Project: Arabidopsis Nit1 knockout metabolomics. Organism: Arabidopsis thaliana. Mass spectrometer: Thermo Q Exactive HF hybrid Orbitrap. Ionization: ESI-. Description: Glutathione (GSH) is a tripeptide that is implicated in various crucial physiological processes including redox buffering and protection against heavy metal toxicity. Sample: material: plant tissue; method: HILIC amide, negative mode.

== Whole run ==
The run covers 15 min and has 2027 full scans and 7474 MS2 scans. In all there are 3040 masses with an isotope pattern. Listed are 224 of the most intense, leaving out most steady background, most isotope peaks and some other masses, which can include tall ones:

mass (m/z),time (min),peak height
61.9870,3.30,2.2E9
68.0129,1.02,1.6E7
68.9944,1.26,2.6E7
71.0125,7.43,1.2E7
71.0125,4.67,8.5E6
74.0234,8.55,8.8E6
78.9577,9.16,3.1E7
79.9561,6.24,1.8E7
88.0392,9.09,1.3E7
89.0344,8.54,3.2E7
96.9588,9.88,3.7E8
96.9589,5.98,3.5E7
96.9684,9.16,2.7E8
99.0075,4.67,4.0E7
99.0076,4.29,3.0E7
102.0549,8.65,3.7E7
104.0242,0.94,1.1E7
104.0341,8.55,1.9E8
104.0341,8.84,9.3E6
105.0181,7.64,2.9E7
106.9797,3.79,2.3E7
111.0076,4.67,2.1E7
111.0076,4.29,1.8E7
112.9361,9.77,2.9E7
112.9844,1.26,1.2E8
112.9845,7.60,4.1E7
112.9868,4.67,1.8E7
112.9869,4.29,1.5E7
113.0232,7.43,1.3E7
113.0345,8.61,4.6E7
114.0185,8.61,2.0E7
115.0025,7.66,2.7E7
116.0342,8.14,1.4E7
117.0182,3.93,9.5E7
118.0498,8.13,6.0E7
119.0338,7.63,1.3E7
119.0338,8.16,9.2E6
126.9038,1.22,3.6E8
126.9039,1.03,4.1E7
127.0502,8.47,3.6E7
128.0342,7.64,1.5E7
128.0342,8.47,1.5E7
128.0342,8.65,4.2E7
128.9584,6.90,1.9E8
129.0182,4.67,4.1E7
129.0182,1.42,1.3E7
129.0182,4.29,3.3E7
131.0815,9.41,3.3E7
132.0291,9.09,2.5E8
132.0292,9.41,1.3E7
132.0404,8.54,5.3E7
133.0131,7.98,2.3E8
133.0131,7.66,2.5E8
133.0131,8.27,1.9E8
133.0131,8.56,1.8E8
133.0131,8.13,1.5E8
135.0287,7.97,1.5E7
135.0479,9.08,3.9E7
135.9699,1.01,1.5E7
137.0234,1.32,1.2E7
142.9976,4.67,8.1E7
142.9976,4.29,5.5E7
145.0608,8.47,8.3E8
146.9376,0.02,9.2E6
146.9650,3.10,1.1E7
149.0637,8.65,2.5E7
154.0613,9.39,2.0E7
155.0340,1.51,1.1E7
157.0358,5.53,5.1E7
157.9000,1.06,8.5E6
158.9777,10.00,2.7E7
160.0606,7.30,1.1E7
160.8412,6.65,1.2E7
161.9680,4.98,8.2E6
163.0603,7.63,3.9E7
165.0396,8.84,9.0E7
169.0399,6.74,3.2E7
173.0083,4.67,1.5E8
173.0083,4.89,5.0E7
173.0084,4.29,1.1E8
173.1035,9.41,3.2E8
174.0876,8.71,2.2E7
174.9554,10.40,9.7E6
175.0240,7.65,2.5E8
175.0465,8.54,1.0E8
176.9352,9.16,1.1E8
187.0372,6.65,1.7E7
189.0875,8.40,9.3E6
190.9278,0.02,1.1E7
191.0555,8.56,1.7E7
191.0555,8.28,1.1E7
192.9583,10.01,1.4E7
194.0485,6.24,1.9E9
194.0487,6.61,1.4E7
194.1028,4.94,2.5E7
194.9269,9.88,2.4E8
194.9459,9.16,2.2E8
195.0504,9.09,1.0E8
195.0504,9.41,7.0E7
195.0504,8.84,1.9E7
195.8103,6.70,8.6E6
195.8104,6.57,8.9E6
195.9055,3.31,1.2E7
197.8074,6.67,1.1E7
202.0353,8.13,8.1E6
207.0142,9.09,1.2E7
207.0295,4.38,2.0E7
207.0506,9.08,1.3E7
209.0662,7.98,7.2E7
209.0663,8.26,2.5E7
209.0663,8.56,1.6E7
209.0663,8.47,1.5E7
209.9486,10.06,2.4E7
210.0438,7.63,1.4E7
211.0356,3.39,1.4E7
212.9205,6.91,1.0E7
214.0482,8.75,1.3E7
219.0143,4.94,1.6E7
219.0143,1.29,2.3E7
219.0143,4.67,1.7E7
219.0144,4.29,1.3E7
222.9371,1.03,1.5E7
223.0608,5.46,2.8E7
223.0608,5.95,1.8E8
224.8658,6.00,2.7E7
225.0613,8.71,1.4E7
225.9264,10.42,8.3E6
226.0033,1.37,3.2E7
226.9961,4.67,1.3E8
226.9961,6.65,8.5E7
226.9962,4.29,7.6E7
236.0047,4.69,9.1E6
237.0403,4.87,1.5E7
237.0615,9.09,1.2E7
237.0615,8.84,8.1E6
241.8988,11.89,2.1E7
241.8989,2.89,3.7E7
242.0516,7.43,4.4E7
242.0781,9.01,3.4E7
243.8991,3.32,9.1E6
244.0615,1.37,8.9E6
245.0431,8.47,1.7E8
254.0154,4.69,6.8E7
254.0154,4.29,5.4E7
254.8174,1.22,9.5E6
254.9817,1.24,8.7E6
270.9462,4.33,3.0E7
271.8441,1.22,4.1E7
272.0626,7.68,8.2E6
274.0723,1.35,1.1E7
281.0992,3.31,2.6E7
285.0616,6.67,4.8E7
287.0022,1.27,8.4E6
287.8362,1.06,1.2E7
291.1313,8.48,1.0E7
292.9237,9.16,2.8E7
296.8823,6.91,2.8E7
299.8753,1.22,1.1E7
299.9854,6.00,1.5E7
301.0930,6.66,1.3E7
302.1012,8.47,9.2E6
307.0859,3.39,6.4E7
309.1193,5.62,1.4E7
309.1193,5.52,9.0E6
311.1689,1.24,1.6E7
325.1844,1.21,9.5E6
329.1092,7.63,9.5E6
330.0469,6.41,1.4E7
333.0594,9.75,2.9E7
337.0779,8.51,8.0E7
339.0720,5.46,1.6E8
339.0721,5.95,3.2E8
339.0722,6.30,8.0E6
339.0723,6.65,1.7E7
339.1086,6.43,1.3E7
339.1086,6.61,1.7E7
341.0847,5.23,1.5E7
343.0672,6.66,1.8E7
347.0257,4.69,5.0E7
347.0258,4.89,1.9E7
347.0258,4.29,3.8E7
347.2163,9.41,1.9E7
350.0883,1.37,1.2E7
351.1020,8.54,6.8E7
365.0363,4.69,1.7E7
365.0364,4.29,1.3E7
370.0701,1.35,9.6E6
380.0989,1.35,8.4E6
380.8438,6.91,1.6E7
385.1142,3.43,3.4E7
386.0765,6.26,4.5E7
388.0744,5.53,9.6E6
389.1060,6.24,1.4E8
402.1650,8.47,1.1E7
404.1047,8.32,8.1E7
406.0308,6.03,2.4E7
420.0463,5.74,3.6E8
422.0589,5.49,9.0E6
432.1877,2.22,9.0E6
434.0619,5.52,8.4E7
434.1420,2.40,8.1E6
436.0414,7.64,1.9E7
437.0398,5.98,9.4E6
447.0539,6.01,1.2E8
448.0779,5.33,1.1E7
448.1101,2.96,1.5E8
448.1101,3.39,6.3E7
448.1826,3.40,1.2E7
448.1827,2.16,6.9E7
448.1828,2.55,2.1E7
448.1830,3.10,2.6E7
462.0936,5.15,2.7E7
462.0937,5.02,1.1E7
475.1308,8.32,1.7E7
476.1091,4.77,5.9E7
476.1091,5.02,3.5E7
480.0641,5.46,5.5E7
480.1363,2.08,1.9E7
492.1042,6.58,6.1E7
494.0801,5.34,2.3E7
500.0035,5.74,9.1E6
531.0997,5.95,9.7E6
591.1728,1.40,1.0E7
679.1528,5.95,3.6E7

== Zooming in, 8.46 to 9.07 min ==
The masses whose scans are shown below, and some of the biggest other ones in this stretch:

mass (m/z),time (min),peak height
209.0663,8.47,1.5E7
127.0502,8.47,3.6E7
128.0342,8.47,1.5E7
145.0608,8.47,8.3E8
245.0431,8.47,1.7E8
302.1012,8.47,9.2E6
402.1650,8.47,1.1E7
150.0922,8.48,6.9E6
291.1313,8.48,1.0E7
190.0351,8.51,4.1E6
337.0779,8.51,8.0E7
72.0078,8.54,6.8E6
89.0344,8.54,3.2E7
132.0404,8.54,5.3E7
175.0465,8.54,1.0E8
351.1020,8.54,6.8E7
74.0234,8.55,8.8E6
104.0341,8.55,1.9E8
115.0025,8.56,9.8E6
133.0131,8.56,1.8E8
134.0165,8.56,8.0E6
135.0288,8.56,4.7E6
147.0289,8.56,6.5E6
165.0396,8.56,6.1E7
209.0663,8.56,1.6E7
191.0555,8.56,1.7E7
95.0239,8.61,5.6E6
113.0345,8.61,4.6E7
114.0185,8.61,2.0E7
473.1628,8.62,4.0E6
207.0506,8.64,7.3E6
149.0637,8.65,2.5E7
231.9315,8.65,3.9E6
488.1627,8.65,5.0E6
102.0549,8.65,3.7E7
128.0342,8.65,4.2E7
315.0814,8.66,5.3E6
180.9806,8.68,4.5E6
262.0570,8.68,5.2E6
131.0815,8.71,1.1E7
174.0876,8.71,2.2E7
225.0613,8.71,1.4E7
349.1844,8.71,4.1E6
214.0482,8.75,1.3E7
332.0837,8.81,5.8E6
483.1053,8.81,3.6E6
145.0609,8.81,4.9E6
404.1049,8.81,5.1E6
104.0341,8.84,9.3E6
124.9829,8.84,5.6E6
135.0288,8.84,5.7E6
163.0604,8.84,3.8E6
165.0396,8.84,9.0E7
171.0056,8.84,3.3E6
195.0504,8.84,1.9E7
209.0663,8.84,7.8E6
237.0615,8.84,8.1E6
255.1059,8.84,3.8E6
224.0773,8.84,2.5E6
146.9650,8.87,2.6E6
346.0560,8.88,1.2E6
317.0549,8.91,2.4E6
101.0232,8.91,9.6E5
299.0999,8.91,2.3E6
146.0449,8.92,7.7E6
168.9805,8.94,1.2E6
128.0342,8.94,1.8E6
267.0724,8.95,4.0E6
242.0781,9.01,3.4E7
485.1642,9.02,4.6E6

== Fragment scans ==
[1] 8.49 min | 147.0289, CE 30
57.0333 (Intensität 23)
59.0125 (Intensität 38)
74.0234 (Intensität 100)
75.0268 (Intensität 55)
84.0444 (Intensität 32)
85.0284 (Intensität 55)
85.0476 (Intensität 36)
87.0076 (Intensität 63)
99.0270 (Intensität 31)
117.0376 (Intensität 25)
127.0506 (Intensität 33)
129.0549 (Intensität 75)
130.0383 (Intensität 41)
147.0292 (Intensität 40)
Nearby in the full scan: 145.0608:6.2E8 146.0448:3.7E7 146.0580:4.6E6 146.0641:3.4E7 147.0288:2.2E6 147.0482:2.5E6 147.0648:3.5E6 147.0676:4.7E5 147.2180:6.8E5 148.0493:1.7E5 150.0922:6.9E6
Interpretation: Best ion formula, uncertain: C5H7O5-. Some main peaks are unassigned, so the spectrum may be mixed. The spectrum may be mixed.

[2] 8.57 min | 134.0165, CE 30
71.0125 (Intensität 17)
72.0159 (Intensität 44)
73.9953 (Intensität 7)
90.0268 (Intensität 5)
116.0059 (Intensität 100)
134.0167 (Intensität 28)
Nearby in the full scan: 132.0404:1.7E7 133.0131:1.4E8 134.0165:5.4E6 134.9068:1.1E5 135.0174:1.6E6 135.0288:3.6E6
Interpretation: Best ion formula, uncertain: C4H5O5-. What was isolated is the M+1 isotope of that ion.

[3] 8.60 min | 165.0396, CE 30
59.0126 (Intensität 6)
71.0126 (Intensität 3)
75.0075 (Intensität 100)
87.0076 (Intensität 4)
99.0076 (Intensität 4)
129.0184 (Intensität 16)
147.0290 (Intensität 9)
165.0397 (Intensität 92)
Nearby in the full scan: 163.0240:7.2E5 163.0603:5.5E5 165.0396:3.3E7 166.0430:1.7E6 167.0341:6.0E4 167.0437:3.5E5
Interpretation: Likely Xylonic acid, O=C(O)C(O)C(O)C(O)CO (C5H10O6, [M-H]-). (p = 0.79). Likely class: Organooxygen compounds.
Ranked candidates for C5H10O6 [M-H]-:
Xylonic acid, O=C(O)C(O)C(O)C(O)CO 0.79
something else 0.21
Peak assignments:
59.0126 C2H3O2- acetate or sugar cross-ring ion
75.0075 C2H3O3- (loss of C3H6O3)
129.0184 C5H5O4- (loss of 2 H2O)
147.0290 C5H7O5- (loss of H2O)
165.0397 precursor

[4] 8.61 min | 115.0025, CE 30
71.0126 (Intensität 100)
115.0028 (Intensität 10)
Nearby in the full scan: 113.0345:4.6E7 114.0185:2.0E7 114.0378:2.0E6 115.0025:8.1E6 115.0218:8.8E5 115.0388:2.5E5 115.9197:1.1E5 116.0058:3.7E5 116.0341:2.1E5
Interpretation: Best ion formula, uncertain: C4H3O4-. Possibly formed in the source. (p = 0.77).
Peak assignments:
71.0126 C3H3O2- (loss of CO2)
115.0028 precursor

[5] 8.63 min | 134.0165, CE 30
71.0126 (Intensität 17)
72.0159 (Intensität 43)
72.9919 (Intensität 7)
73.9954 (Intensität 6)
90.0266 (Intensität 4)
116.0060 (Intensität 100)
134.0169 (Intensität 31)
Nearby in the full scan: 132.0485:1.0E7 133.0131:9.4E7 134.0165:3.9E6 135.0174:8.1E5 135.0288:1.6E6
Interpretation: The ion is C4H5O5-. What was isolated is the M+1 isotope of that ion.

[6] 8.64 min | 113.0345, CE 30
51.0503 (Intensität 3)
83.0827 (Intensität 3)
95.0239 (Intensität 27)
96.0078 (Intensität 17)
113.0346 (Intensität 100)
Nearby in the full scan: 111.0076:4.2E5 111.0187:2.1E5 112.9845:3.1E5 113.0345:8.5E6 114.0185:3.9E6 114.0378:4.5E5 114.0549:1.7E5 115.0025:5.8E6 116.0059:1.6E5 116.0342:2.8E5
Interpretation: Best ion formula, uncertain: C4H5N2O2-. (p = 0.68).
Ranked candidates for C4H6N2O2 [M-H]-:
3-amino-5-hydroxy-3,4-dihydropyrrol-2-one, NC1CC(O)=NC1=O 0.24
2,5-Diketopiperazine, OC1=NCC(O)=NC1 0.03
something else 0.73
Peak assignments:
95.0239 C4H3N2O- (loss of H2O)
96.0078 C4H2NO2- (loss of NH3)
113.0346 precursor

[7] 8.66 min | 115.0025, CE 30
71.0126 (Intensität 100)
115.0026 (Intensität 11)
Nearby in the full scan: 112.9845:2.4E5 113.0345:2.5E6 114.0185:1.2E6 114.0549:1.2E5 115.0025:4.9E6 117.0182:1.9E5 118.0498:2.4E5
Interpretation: Likely Malic acid, O=C(O)CC(O)C(=O)O (C4H6O5, [M-H-H2O]-). This ion alone may not settle the call. (p = 0.72).
Peak assignments:
71.0126 C3H3O2- (loss of CO2)
115.0026 precursor

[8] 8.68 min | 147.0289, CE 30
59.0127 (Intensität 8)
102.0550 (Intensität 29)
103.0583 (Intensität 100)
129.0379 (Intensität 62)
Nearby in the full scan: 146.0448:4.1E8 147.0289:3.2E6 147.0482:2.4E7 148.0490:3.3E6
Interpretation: The ion is C5H7O5-. Some main peaks are unassigned, so the spectrum may be mixed. The spectrum may be mixed.

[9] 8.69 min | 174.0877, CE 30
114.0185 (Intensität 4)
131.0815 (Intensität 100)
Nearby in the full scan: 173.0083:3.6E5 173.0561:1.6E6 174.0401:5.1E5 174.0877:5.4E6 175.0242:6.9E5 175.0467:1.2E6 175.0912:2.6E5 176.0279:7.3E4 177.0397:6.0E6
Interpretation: Likely Citrulline, NC(=O)NCCCC(N)C(=O)O (C6H13N3O3, [M-H]-). (p = 0.78). Likely class: Carboxylic acids and derivatives.
Ranked candidates for C6H13N3O3 [M-H]-:
Citrulline, NC(=O)NCCCC(N)C(=O)O 0.78
something else 0.22
Peak assignments:
131.0815 C5H11N2O2- (loss of HNCO)

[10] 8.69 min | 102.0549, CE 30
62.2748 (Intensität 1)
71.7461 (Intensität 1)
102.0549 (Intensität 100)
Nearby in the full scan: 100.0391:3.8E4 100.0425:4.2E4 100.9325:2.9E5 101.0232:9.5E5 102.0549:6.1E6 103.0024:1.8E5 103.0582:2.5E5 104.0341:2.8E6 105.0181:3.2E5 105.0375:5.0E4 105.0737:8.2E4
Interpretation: Best ion formula, uncertain: C4H8NO2-. Possibly formed in the source.

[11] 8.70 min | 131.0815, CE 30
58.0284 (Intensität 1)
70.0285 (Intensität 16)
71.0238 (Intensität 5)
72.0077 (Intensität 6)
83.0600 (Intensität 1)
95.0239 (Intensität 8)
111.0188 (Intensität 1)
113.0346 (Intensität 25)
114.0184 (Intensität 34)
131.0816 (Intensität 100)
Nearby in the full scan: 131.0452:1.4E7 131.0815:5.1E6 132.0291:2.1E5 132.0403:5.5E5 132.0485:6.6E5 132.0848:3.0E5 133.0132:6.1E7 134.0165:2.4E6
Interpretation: Elutes with scan 9, whose fragments include this mass, so it may be a piece broken off in the ion source. Going by this scan only: The ion is C5H11N2O2-. The spectrum may be mixed.

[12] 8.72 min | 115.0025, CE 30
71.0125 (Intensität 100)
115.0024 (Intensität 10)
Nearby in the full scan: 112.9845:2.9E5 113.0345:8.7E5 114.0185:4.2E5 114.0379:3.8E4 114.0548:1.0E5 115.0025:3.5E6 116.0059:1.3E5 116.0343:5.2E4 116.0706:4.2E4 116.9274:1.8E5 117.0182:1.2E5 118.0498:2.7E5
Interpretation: Likely Malic acid, O=C(O)CC(O)C(=O)O (C4H6O5, [M-H-H2O]-). This ion alone may not settle the call. (p = 0.70).
Peak assignments:
71.0125 C3H3O2- (loss of CO2)
115.0024 precursor

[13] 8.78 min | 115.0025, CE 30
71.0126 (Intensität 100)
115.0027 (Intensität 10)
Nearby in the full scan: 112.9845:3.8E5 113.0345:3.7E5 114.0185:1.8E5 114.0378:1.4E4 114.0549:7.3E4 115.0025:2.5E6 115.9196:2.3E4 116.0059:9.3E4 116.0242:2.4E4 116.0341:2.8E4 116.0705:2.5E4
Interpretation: C4H3O4-; most likely C4H4O4 as [M-H]-. No structure assigned. A better scan would help confirm this. (p = 0.82).
Ranked candidates for C4H4O4 [M-H]-:
Fumaric acid, O=C(O)C=CC(=O)O 0.33
2-oxooxetane-3-carboxylic acid, O=C(O)C1COC1=O 0.04
3-hydroxy-4-oxobut-2-enoic acid, O=CC(O)=CC(=O)O 0.03
something else 0.60
Peak assignments:
71.0126 C3H3O2- (loss of CO2)
115.0027 precursor

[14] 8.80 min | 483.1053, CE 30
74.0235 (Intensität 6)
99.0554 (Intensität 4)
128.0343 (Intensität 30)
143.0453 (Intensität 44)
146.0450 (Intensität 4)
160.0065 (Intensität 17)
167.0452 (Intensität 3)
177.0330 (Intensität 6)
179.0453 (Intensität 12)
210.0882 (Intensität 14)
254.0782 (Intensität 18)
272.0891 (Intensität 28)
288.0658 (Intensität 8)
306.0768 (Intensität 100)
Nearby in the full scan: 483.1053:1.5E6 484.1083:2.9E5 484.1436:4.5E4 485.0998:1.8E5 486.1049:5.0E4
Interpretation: Best ion formula, uncertain: C16H27N4O7S3-. (p = 0.57).
Ranked candidates for C16H28N4O7S3 [M-H]-:
Sulforaphane-glutathione, C[S+]([O-])CCCCN=C(S)SCC(NC(=O)CCC(N)C(=O)O)C(=O)NCC(=O)O 0.49
something else 0.51
Peak assignments:
74.0235 C2H4NO2-
99.0554 C4H7N2O-
128.0343 C5H6NO3-
143.0453 C5H7N2O3-
160.0065 C5H6NO3S-
179.0453 C8H7N2O3-

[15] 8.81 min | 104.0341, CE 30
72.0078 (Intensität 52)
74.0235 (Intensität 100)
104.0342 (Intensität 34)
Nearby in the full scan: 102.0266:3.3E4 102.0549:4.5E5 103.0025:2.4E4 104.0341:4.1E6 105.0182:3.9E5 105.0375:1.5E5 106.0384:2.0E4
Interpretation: C3H6NO3-; most likely C3H7NO3 as [M-H]-. No structure assigned. A better scan would help confirm this. (p = 0.77).
Ranked candidates for C3H7NO3 [M-H]-:
SERINE, NC(CO)C(=O)O 0.13
2,3-dihydroxypropanamide, NC(=O)C(O)CO 0.03
something else 0.84
Peak assignments:
72.0078 C2H2NO2- (loss of CH4O)
74.0235 C2H4NO2- (loss of CH2O)
104.0342 precursor

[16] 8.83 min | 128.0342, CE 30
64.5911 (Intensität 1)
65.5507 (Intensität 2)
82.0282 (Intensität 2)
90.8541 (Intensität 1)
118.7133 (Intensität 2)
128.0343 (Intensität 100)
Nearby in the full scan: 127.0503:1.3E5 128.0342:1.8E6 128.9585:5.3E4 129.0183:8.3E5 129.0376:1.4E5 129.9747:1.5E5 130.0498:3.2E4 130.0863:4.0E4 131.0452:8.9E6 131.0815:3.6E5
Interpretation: The ion is C5H6NO3-. A better scan would help confirm this.

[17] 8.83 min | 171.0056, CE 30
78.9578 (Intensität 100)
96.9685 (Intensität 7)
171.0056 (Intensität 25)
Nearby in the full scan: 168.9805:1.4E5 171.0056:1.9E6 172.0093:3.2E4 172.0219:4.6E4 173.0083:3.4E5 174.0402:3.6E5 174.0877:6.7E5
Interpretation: [M-H]- of C3H9O6P; best candidate, uncertain: Glycerol 3-phosphate, O=P(O)(O)OCC(O)CO. (p = 0.53).
Ranked candidates for C3H9O6P [M-H]-:
Glycerol 3-phosphate, O=P(O)(O)OCC(O)CO 0.53
Glycerol 2-phosphate, O=P(O)(O)OC(CO)CO 0.23
something else 0.24
Peak assignments:
78.9578 O3P- (loss of C3H8O3)
96.9685 H2O4P- (loss of C3H6O2)
171.0056 precursor

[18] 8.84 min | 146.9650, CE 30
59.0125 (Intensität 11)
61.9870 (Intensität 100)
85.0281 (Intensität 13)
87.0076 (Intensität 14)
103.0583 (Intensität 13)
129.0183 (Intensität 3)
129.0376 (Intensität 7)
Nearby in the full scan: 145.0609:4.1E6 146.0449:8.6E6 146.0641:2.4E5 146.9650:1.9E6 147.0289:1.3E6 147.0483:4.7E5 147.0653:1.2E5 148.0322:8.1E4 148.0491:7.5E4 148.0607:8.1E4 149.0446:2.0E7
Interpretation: Unassigned. The spectrum may be mixed.

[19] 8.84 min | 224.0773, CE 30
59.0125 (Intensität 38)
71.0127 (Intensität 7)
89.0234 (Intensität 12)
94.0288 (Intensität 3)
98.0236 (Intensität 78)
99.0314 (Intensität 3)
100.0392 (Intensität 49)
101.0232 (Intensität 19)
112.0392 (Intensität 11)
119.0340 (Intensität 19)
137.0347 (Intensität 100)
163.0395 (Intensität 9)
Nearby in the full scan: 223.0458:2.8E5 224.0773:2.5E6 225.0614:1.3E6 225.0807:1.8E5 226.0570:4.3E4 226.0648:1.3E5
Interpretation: The ion is C7H14NO7-. (p = 1.00). Likely class: Organooxygen compounds.
Peak assignments:
59.0125 C2H3O2- (loss of C5H11NO5)
71.0127 C3H3O2- (loss of C4H11NO5)
89.0234 C3H5O3- (loss of C4H9NO4)
98.0236 C4H4NO2-
100.0392 C4H6NO2- (loss of C3H8O5)
101.0232 C4H5O3- (loss of C3H9NO4)
112.0392 C5H6NO2-
119.0340 C4H7O4- (loss of C3H7NO3)

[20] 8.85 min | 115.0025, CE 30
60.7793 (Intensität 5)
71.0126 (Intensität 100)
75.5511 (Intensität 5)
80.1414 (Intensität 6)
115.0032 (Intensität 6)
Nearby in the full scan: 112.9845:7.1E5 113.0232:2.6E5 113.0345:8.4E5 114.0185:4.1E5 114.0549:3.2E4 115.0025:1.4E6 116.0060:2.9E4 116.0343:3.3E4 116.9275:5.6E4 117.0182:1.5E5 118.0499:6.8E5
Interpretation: C4H3O4-; most likely C4H4O4 as [M-H]-. No structure assigned. A better scan would help confirm this. (p = 0.75).
Ranked candidates for C4H4O4 [M-H]-:
Fumaric acid, O=C(O)C=CC(=O)O 0.29
3-hydroxy-4-oxobut-2-enoic acid, O=CC(O)=CC(=O)O 0.03
something else 0.68
Peak assignments:
71.0126 C3H3O2- (loss of CO2)
115.0032 precursor

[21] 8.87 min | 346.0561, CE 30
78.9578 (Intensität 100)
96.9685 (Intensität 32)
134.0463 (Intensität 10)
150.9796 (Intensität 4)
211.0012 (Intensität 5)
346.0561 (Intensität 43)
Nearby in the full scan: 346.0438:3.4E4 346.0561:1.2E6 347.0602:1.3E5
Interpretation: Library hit: adenosine 5'-monophosphate; C10H14N5O7P; [M-H]-; Nc1ncnc2c1ncn2C1OC(COP(=O)(O)O)C(O)C1O. Alternative with the same formula: 3'-AMP (Nc1ncnc2c1ncn2C1OC(CO)C(OP(=O)(O)O)C1O). (Purine nucleotides).
Peak assignments:
78.9578 O3P-
96.9685 H2O4P-
346.0561 precursor

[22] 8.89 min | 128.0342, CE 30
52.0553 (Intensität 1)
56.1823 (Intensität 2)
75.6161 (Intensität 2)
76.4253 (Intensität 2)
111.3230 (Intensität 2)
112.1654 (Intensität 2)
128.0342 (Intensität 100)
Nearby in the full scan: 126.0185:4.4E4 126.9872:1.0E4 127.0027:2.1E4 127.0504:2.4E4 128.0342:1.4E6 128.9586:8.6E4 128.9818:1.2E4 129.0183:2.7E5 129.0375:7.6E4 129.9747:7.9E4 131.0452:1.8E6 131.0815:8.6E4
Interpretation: Best ion formula, uncertain: C5H6NO3-. This ion alone may not settle the call.

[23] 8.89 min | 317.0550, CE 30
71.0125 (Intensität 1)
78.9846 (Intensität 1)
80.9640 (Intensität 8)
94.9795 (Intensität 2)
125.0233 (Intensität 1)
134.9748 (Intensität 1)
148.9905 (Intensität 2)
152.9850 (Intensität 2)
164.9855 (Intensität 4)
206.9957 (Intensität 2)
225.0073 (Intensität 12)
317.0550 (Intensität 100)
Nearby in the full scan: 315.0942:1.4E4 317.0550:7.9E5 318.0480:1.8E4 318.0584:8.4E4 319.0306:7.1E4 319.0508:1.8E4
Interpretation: C9H17O10S-; most likely C9H18O10S as [M-H]-. No structure assigned. (p = 0.99).
Ranked candidates for C9H18O10S [M-H]-:
O=S(=O)(O)CC1OC(OCC(O)CO)C(O)C(O)C1O 0.44
O=S(=O)(O)CC1OC(OC(CO)CO)C(O)C(O)C1O 0.19
something else 0.37
Peak assignments:
71.0125 C3H3O2-
78.9846 CH3O2S-
80.9640 HO3S-
94.9795 CH3O3S-
125.0233 C6H5O3-
134.9748 C3H3O4S- (loss of C6H14O6)
148.9905 C4H5O4S- (loss of C5H12O6)
152.9850 C3H5O5S- (loss of C6H12O5)
164.9855 C4H5O5S- (loss of C5H12O5)
206.9957 C6H7O6S-
225.0073 C6H9O7S- (loss of C3H8O3)
317.0550 precursor

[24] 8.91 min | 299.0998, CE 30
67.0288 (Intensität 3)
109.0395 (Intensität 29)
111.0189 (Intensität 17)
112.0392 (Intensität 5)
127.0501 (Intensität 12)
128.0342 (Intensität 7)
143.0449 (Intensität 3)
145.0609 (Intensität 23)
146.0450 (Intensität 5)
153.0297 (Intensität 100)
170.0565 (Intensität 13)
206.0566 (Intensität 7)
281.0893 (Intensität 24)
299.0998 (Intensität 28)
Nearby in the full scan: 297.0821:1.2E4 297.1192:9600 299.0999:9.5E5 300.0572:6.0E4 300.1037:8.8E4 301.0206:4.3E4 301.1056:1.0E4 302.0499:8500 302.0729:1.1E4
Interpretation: The ion is C11H15N4O6-. (p = 0.98). Likely class: Carboxylic acids and derivatives.
Peak assignments:
109.0395 C5H5N2O- (loss of C6H10N2O5)
111.0189 C4H3N2O2- (loss of C7H12N2O4)
112.0392 C5H6NO2- (loss of C6H9N3O4)
127.0501 C5H7N2O2- (loss of C6H8N2O4)
128.0342 C5H6NO3- (loss of C6H9N3O3)
145.0609 C5H9N2O3- (loss of C6H6N2O3)
146.0450 C5H8NO4- (loss of C6H7N3O2)
153.0297 C6H5N2O3- (loss of C5H10N2O3)
170.0565 C6H8N3O3- (loss of C5H7NO3)
206.0566 C9H8N3O3- (loss of C2H7NO3)
281.0893 C11H13N4O5- (loss of H2O)
299.0998 precursor

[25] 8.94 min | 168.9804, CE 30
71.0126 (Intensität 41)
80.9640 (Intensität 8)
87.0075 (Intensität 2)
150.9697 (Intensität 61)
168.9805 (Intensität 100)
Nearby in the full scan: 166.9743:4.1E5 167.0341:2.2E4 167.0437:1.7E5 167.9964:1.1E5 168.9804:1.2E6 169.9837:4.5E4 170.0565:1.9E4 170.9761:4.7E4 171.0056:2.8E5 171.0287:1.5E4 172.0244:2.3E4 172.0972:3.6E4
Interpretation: Likely 3-sulfolactic acid, O=C(O)C(O)CS(=O)(=O)O (C3H6O6S, [M-H]-). (p = 0.77).
Ranked candidates for C3H6O6S [M-H]-:
3-sulfolactic acid, O=C(O)C(O)CS(=O)(=O)O 0.77
something else 0.23
Peak assignments:
71.0126 C3H3O2- (loss of H2O4S)
80.9640 HO3S- (loss of C3H4O3)
150.9697 C3H3O5S- (loss of H2O)
168.9805 precursor

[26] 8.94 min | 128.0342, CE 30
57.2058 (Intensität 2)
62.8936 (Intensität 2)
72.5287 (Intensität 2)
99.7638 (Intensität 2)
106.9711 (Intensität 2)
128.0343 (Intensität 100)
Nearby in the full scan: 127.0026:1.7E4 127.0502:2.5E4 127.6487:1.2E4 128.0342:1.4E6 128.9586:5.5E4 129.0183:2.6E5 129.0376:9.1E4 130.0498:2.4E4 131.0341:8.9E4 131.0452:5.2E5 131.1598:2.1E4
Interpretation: The ion is C5H6NO3-. A better scan would help confirm this.

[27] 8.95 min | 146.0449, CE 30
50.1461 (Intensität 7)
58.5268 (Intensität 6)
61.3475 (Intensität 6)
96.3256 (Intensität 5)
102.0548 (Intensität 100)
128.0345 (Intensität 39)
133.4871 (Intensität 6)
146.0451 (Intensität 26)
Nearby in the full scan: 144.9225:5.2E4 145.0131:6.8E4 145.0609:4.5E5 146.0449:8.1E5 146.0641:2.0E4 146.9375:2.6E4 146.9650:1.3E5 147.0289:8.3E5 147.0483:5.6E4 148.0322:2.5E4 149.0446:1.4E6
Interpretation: The ion is C5H8NO4-. (p = 1.00). Likely class: Carboxylic acids and derivatives.
Peak assignments:
102.0548 C4H8NO2- (loss of CO2)
128.0345 C5H6NO3- (loss of H2O)
146.0451 precursor

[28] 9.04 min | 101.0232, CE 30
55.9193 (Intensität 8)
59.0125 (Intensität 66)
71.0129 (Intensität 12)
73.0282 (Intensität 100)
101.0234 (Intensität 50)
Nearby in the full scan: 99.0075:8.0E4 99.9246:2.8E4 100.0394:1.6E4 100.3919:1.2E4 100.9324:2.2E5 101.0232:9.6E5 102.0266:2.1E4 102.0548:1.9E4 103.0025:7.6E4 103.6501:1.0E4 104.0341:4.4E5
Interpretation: The ion is C4H5O3-. Possibly formed in the source. (p = 0.91).
Peak assignments:
59.0125 C2H3O2- (loss of C2H2O)
71.0129 C3H3O2- (loss of CH2O)
73.0282 C3H5O2- (loss of CO)
101.0234 precursor

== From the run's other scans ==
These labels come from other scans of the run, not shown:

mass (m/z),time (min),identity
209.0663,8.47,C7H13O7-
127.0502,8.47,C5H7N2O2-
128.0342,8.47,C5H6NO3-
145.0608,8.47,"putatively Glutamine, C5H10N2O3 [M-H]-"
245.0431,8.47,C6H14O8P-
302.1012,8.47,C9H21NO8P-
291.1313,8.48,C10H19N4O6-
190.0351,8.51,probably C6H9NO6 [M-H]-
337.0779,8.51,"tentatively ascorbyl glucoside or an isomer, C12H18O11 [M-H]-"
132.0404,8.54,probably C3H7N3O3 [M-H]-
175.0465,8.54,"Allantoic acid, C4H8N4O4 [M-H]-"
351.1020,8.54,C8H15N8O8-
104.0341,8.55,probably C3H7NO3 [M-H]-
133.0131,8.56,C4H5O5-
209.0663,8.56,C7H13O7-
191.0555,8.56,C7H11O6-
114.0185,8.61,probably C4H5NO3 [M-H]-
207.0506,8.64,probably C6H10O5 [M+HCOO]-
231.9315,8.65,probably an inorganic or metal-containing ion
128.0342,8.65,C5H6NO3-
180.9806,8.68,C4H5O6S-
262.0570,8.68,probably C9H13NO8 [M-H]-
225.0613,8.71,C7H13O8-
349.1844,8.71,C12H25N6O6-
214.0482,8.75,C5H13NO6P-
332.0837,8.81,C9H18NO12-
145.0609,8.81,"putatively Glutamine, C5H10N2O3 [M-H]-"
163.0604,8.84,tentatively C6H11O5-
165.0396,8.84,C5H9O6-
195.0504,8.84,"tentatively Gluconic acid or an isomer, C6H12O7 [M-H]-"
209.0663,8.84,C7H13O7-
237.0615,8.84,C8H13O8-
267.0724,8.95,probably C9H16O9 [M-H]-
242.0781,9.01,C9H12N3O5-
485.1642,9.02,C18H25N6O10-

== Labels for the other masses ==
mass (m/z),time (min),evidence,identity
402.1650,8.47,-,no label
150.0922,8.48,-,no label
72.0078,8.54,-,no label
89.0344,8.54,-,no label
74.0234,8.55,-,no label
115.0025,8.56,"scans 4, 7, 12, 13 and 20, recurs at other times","likely Malic acid, C4H6O5 [M-H-H2O]- (perhaps background, or a peak's tail)"
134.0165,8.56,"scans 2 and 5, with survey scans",probably an isotope peak of 133.0131
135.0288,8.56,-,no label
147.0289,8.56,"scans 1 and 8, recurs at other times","tentatively C5H7O5- (the spectrum may be mixed) (perhaps background, or a peak's tail)"
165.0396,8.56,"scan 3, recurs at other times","likely Xylonic acid, C5H10O6 [M-H]- (perhaps background, or a peak's tail)"
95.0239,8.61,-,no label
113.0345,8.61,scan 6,tentatively C4H5N2O2-
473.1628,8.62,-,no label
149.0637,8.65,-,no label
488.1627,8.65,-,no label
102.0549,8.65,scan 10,tentatively C4H8NO2-
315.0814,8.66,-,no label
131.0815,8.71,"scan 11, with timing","C5H11N2O2-, probably an in-source fragment of the molecule that gives 174.0876 (likely Citrulline)"
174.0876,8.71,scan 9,"likely Citrulline, C6H13N3O3 [M-H]-"
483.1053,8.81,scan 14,tentatively C16H27N4O7S3-
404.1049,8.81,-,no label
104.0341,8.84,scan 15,probably C3H7NO3 [M-H]-
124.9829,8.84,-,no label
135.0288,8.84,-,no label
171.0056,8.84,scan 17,"tentatively Glycerol 3-phosphate, C3H9O6P [M-H]-"
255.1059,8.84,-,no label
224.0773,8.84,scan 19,C7H14NO7-
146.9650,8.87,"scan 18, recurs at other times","no label (perhaps background, or a peak's tail)"
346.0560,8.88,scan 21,"putatively adenosine 5'-monophosphate or an isomer, C10H14N5O7P [M-H]-"
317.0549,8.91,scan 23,probably C9H18O10S [M-H]-
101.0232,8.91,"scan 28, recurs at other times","C4H5O3- (perhaps background, or a peak's tail)"
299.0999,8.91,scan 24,C11H15N4O6-
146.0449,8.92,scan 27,C5H8NO4-
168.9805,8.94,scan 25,"likely 3-sulfolactic acid, C3H6O6S [M-H]-"
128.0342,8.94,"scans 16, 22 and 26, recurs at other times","probably C5H6NO3- (perhaps background, or a peak's tail)"

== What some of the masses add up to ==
- At 8.71 min, 2 masses probably come from one molecule, likely Citrulline (C6H13N3O3): 174.0876 [M-H]- and 131.0815 fragment.